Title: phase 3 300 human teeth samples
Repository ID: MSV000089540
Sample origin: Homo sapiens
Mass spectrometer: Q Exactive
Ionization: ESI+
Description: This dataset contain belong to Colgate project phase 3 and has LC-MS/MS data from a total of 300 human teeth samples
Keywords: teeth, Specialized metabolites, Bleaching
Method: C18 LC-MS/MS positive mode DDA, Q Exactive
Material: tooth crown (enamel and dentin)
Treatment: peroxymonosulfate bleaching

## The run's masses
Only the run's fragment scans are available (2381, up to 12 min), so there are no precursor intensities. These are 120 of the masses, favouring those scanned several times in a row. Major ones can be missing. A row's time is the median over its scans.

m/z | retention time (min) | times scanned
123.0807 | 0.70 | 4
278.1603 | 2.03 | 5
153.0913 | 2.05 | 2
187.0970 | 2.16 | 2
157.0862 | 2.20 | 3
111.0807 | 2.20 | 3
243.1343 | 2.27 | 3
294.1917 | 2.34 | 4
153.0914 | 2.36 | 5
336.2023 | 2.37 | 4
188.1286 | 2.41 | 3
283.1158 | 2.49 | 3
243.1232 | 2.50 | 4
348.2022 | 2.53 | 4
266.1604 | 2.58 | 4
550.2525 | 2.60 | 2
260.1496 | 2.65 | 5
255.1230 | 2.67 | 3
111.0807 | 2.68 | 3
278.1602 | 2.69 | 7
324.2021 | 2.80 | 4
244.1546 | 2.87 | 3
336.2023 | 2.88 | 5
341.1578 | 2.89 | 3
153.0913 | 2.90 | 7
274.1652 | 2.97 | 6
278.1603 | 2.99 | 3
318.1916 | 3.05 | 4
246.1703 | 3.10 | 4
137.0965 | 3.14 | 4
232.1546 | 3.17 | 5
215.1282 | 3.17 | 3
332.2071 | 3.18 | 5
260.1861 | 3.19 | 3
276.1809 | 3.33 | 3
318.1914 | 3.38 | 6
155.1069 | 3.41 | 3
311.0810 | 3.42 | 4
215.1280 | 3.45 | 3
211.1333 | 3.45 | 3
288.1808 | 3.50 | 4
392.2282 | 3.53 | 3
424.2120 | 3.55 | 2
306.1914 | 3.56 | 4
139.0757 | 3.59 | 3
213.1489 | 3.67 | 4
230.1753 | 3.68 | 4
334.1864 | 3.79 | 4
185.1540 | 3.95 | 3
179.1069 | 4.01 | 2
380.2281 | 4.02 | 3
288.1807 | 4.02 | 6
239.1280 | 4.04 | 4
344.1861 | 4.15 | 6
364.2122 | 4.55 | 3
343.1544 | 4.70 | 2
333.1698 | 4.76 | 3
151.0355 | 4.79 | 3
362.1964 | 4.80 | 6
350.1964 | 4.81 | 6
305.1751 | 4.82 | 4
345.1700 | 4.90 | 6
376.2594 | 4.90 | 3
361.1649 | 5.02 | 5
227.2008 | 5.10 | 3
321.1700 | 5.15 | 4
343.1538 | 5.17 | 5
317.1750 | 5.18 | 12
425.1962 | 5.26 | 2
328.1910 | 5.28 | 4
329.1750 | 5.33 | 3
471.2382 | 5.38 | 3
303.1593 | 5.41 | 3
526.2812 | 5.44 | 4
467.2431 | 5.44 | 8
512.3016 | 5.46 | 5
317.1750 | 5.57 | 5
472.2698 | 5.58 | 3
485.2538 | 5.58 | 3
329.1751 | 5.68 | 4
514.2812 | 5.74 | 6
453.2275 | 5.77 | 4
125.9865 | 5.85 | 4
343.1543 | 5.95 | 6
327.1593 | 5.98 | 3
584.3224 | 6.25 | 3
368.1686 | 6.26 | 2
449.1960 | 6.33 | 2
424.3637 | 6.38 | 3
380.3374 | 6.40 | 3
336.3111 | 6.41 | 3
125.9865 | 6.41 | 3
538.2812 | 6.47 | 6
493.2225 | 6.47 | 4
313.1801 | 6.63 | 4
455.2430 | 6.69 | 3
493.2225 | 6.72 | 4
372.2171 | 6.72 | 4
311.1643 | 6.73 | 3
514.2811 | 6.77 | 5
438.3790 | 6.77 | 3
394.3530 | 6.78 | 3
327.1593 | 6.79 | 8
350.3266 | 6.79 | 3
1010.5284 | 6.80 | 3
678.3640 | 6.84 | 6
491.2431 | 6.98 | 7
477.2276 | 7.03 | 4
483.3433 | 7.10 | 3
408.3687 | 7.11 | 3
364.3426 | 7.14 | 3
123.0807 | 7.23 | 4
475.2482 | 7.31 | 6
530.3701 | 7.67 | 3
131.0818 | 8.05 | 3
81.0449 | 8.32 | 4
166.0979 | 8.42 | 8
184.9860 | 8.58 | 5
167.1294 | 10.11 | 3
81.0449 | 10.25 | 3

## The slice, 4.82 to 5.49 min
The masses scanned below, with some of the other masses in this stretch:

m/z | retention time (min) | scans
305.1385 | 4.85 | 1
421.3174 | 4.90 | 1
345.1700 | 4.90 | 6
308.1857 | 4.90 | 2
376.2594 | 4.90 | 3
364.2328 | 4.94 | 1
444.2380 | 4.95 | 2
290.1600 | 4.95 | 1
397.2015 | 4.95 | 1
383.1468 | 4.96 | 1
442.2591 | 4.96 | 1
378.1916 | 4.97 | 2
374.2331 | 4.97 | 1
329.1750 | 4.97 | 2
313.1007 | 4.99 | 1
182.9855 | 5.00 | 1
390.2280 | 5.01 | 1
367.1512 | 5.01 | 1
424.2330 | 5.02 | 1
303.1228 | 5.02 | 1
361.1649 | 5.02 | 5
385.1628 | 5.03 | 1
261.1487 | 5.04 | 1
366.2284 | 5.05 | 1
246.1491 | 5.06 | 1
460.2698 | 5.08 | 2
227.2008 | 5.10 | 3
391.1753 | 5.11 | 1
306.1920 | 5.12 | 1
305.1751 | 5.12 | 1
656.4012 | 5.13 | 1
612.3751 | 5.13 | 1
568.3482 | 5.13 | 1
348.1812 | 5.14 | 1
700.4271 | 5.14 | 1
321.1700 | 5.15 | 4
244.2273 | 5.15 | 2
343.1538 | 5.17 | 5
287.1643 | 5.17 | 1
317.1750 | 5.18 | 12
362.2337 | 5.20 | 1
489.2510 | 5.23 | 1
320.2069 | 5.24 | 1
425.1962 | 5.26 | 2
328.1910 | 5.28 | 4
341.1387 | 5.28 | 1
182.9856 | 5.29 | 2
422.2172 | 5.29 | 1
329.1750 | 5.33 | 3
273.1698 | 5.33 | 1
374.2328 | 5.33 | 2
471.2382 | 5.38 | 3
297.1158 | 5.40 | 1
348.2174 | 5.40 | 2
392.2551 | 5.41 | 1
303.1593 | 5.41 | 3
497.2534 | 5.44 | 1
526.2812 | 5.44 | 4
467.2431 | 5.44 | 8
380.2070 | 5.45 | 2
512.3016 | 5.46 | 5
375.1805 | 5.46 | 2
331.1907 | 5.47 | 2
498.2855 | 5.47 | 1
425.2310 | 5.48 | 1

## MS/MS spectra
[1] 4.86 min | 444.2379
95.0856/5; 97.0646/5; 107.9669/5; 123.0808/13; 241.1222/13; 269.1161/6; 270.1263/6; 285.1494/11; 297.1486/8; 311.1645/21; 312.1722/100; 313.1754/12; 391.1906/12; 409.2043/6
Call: Ion C25H34NO6+, likely [M+NH4]+ of C25H30O6; structure open.

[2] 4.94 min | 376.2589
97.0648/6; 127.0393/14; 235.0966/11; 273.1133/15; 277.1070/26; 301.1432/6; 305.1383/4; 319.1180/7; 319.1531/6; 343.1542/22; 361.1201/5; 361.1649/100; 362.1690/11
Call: The ion is C21H34N3O3+. A better scan would help confirm this. Some main peaks are unassigned, so the spectrum may be mixed.

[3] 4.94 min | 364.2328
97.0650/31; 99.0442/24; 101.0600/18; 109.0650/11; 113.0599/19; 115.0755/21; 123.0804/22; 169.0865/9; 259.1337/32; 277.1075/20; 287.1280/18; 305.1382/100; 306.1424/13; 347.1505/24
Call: Best ion formula, uncertain: C17H34NO7+. This spectrum alone may not be enough to confirm it. Some main peaks are unassigned, so the spectrum may be mixed.

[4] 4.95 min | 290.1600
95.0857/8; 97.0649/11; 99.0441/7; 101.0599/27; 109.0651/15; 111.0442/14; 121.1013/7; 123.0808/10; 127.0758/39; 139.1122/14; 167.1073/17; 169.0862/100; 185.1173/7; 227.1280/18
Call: Ion C13H24NO6+, likely [M+NH4]+ of C13H20O6; structure open.
Chance of each structure for C13H20O6 [M+NH4]+: 6,8-dioxotridecanedioic acid, O=C(O)CCCCC(=O)CC(=O)CCCCC(=O)O, p=0.05; CCC1CC(=O)OC(C)CC(=O)OC(C)CC(=O)O1, p=0.03; CC(C)(CC(=O)CC(=O)CC(C)(C)C(=O)O)C(=O)O (in silico), p=0.03; not listed, p=0.89

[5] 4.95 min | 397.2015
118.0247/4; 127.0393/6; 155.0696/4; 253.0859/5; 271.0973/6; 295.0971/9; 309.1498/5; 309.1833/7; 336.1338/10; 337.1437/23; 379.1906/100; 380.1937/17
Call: Mass differences fit H2O to 379.1906. Ion C24H29O5+, likely [M+H]+ of C24H28O5; structure open.

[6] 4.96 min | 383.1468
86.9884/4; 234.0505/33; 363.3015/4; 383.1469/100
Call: Best ion formula, uncertain: C20H24NaO6+. A better scan would help confirm this.

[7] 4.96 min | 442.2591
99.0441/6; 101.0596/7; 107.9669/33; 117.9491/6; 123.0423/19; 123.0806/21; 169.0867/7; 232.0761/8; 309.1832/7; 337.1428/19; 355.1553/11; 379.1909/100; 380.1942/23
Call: Small ions: 169.0867 C9H13O3+, 99.0441 C5H7O2+.

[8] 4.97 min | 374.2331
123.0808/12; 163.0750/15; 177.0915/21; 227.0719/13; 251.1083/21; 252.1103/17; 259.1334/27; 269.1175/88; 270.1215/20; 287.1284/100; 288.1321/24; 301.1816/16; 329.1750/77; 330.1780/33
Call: Mass differences fit C2H7N to 329.1750. Best ion formula, uncertain: C22H32NO4+. Another ion of the same compound would help confirm this.

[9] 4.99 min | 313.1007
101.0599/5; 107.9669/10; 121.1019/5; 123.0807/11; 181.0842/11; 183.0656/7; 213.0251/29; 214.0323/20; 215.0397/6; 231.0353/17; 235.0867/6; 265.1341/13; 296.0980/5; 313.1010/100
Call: Small ions: 121.1019 C9H13+, 101.0599 C5H9O2+. Ranked ion formulas (unconfirmed): C17H17N2O2S+ 0.80. If right, neutral C17H16N2O2S, [M+H]+.

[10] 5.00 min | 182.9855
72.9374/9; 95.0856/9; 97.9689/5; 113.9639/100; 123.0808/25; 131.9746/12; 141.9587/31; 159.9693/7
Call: Likely inorganic or metal-containing ion.

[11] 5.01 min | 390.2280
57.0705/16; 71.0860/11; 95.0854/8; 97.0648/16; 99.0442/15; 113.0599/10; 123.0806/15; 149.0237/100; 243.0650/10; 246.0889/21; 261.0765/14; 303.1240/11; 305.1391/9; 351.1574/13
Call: Ion C22H32NO5+, likely [M+NH4]+ of C22H28O5; structure open.

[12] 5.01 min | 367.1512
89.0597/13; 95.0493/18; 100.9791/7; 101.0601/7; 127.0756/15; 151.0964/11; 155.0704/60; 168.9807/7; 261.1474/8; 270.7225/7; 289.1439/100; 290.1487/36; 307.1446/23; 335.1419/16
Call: Small ions: 155.0704 C8H11O3+, 127.0756 C7H11O2+, 101.0601 C5H9O2+, 95.0493 C6H7O+, 89.0597 C4H9O2+.

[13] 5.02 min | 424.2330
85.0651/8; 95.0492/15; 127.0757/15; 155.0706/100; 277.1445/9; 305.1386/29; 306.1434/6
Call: Ion C22H34NO7+, likely [M+NH4]+ of C22H30O7; structure open. A better scan would help confirm this.

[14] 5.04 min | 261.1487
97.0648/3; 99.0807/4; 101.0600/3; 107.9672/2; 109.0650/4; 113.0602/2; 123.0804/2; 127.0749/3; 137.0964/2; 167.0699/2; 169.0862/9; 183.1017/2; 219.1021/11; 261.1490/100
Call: Mass differences fit C3H6 to 219.1021, C6H6 to 183.1017. Peaks explained: 219.1021 C13H15O3+, 169.0862 C9H13O3+, 127.0749 C7H11O2+, 109.0650 C7H9O+, 101.0600 C5H9O2+, 99.0807 C6H11O+. Ion C16H21O3+, likely [M+H]+ of C16H20O3; structure open.

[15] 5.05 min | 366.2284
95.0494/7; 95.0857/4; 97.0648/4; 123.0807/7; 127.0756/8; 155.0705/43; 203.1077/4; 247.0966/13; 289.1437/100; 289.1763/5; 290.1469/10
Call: Ion C20H32NO5+, likely [M+NH4]+ of C20H28O5; structure open.

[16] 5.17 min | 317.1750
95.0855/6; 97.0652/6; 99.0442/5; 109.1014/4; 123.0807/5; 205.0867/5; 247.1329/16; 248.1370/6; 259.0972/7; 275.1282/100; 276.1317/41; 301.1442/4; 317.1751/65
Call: Mass differences fit C3H6 to 275.1282. Assigned ions: 275.1282 C16H19O4+, 259.0972 C15H15O4+, 247.1329 C15H19O3+, 97.0652 C6H9O+. Ion C19H25O4+, likely [M+H]+ of C19H24O4; structure open.

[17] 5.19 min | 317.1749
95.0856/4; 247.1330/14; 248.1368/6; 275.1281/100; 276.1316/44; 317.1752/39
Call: Mass differences fit C3H6 to 275.1281. Ion C19H25O4+, likely [M+H]+ of C19H24O4; structure open.

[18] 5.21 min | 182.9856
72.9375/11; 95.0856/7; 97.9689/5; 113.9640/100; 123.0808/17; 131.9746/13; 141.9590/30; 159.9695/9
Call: Likely inorganic or metal-containing ion.

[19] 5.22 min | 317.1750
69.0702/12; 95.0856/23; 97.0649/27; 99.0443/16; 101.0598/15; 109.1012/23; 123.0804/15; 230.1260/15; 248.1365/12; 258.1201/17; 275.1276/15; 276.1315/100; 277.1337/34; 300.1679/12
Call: Mass differences fit C3H6 to 275.1276. The ion is C19H25O4+. A better scan would help confirm this. Some main peaks are unassigned, so the spectrum may be mixed.

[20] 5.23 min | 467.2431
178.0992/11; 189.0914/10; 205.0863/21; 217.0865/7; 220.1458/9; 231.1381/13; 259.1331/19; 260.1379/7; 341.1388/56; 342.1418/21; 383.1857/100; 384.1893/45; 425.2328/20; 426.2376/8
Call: Mass differences fit C2H2O to 425.2328. Fragment formulas: 425.2328 C26H33O5+, 383.1857 C23H27O5+, 341.1388 C20H21O5+, 259.1331 C16H19O3+, 231.1381 C15H19O2+, 205.0863 C12H13O3+. Ion C28H35O6+, likely [M+H]+ of C28H34O6; structure open.

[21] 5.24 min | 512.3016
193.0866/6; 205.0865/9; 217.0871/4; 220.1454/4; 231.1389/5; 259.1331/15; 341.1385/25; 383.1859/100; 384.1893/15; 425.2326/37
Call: Ion C30H42NO6+, likely [M+NH4]+ of C30H38O6; structure open. A better scan would help confirm this.

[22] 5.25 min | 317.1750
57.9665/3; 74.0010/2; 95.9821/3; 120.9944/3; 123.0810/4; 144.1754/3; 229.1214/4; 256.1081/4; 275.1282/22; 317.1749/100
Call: Mass differences fit C3H6 to 275.1282. Best ion formula, uncertain: C19H25O4+.
Chance of each structure for C19H24O4 [M+H]+: C=CC=C(C=CC(C)c1cc(C=O)c(O)c(OC)c1)OCCC, p=0.08; CCOC(=O)CC1CC(=O)C(c2c(C)cc(C)cc2C)=C1OC, p=0.03; not listed, p=0.89

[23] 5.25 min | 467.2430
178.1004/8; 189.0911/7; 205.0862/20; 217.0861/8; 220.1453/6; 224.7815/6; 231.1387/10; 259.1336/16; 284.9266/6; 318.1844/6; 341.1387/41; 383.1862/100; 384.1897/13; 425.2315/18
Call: Ion C28H35O6+, likely [M+H]+ of C28H34O6; structure open.

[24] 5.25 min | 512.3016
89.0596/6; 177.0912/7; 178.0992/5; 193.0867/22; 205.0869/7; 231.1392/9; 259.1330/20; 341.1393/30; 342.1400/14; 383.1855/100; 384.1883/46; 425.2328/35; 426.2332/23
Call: Ion C30H42NO6+, likely [M+NH4]+ of C30H38O6; structure open. A better scan would help confirm this.

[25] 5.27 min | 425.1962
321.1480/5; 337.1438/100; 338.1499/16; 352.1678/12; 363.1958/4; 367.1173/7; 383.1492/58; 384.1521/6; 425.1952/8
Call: Mass differences fit C3H6 to 383.1492. Assigned ions: 383.1492 C22H23O6+, 367.1173 C21H19O6+, 337.1438 C21H21O4+. Best ion formula, uncertain: C25H29O6+.

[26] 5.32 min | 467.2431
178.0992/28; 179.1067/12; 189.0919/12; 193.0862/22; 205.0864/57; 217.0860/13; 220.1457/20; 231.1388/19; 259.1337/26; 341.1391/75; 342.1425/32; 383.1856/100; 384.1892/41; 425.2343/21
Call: Mass differences fit C2H2O to 425.2343. Ion C28H35O6+, likely [M+H]+ of C28H34O6; structure open.

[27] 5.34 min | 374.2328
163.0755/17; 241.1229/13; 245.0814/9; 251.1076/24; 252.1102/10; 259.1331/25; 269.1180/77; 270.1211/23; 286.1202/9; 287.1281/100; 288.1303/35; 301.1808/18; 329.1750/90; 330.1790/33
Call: Mass differences fit C2H7N to 329.1750. Ranked ion formulas (unconfirmed): C22H32NO4+ 0.35.

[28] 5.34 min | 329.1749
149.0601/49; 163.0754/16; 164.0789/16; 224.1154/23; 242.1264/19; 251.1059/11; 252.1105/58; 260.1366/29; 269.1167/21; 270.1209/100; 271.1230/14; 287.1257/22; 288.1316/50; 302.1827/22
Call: Best ion formula, uncertain: C20H25O4+. Some main peaks are unassigned, so the spectrum may be mixed.

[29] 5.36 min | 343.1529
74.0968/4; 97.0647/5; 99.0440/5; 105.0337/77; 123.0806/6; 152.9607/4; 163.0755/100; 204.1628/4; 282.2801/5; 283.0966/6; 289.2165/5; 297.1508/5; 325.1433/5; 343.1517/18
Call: Tentatively Di(propylene glycol) dibenzoate, CC(COCC(C)OC(=O)c1ccccc1)OC(=O)c1ccccc1 (C20H22O5, [M+H]+). Likely class: Benzene and substituted derivatives.
Chance of each structure for C20H22O5 [M+H]+: Di(propylene glycol) dibenzoate, CC(COCC(C)OC(=O)c1ccccc1)OC(=O)c1ccccc1, p=0.58; 2-(2-benzoyloxypropoxy)propyl benzoate, CC(COC(=O)c1ccccc1)OCC(C)OC(=O)c1ccccc1, p=0.11; 3-(3-benzoyloxypropoxy)propyl benzoate, O=C(OCCCOCCCOC(=O)c1ccccc1)c1ccccc1, p=0.10; 2-(1-benzoyloxypropan-2-yloxy)propyl benzoate, CC(COC(=O)c1ccccc1)OC(C)COC(=O)c1ccccc1, p=0.09; not listed, p=0.12

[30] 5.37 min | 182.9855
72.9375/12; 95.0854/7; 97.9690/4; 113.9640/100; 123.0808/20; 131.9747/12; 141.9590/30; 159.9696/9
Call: Likely inorganic or metal-containing ion.

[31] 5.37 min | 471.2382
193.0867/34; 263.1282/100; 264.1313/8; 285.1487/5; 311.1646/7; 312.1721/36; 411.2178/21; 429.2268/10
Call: Mass differences fit C2H4O2 to 411.2178. Best ion formula, uncertain: C27H35O7+.

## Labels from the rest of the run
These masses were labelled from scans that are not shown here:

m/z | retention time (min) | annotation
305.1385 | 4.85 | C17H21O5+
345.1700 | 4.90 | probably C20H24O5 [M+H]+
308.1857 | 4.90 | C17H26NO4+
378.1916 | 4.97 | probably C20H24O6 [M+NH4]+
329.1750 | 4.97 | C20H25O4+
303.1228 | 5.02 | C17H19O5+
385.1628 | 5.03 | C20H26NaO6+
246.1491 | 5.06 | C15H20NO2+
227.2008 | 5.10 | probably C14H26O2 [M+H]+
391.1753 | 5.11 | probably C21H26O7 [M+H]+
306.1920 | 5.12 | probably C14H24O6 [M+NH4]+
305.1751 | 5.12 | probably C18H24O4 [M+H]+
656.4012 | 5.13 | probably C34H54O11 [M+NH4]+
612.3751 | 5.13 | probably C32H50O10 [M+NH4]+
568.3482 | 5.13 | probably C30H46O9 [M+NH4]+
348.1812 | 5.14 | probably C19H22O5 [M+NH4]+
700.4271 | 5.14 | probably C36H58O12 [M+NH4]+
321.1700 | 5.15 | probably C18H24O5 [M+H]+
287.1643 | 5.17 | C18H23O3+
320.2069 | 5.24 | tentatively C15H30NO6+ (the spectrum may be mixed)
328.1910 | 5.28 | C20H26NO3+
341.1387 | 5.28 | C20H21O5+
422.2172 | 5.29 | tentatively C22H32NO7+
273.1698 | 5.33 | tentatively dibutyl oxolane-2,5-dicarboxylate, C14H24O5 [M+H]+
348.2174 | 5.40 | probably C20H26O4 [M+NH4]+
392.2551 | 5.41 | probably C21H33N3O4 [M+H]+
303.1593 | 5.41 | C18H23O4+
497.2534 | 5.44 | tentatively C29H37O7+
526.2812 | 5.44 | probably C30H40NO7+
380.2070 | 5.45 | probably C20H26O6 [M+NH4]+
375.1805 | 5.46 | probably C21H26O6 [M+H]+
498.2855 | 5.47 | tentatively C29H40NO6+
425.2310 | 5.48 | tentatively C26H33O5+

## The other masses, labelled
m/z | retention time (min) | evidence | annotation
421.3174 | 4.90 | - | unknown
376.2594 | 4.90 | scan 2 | probably C21H34N3O3+ (the spectrum may be mixed)
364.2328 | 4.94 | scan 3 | tentatively C17H34NO7+ (the spectrum may be mixed)
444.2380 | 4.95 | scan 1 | probably C25H30O6 [M+NH4]+
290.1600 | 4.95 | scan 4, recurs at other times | probably C13H20O6 [M+NH4]+ (perhaps background, or a peak's tail)
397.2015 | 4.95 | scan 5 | probably C24H28O5 [M+H]+
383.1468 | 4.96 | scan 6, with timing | probably [M+Na]+ of the molecule that gives 378.1916 (C20H24O6)
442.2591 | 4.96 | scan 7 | unknown
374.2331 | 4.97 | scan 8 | tentatively C22H32NO4+
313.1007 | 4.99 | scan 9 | unknown
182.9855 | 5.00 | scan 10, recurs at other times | probably an inorganic or metal-containing ion (perhaps background, or a peak's tail)
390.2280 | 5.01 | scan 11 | probably C22H28O5 [M+NH4]+
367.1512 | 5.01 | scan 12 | unknown
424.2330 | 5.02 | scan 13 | probably C22H30O7 [M+NH4]+
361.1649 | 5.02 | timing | probably [M+H]+ of the molecule that gives 378.1916 (C20H24O6)
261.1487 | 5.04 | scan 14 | probably C16H20O3 [M+H]+
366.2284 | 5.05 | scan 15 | probably C20H28O5 [M+NH4]+
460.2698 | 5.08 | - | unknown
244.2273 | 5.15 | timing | probably [M+NH4]+ of the molecule that gives 227.2008 (C14H26O2)
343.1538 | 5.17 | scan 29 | tentatively Di(propylene glycol) dibenzoate, C20H22O5 [M+H]+, usually a lab contaminant
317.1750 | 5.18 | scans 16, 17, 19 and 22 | probably C19H24O4 [M+H]+
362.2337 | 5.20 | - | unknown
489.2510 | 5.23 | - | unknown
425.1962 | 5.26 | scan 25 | tentatively C25H29O6+
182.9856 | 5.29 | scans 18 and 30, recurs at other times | probably an inorganic or metal-containing ion (perhaps background, or a peak's tail)
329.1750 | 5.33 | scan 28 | tentatively C20H25O4+ (the spectrum may be mixed)
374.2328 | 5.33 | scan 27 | unknown
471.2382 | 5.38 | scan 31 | tentatively C27H35O7+
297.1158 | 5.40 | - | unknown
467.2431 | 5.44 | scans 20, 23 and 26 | probably C28H34O6 [M+H]+
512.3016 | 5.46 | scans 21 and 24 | probably C30H38O6 [M+NH4]+
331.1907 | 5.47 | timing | probably [M+H]+ of the molecule that gives 348.2174 (C20H26O4)

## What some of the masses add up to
- At 4.97 min, 3 masses probably come from one molecule, C20H24O6: 378.1916 [M+NH4]+, 361.1649 [M+H]+ and 383.1468 [M+Na]+.
- At 5.10 min, 2 masses probably come from one molecule, C14H26O2: 227.2008 [M+H]+ and 244.2273 [M+NH4]+.
- At 5.40 min, 2 masses probably come from one molecule, C20H26O4: 348.2174 [M+NH4]+ and 331.1907 [M+H]+.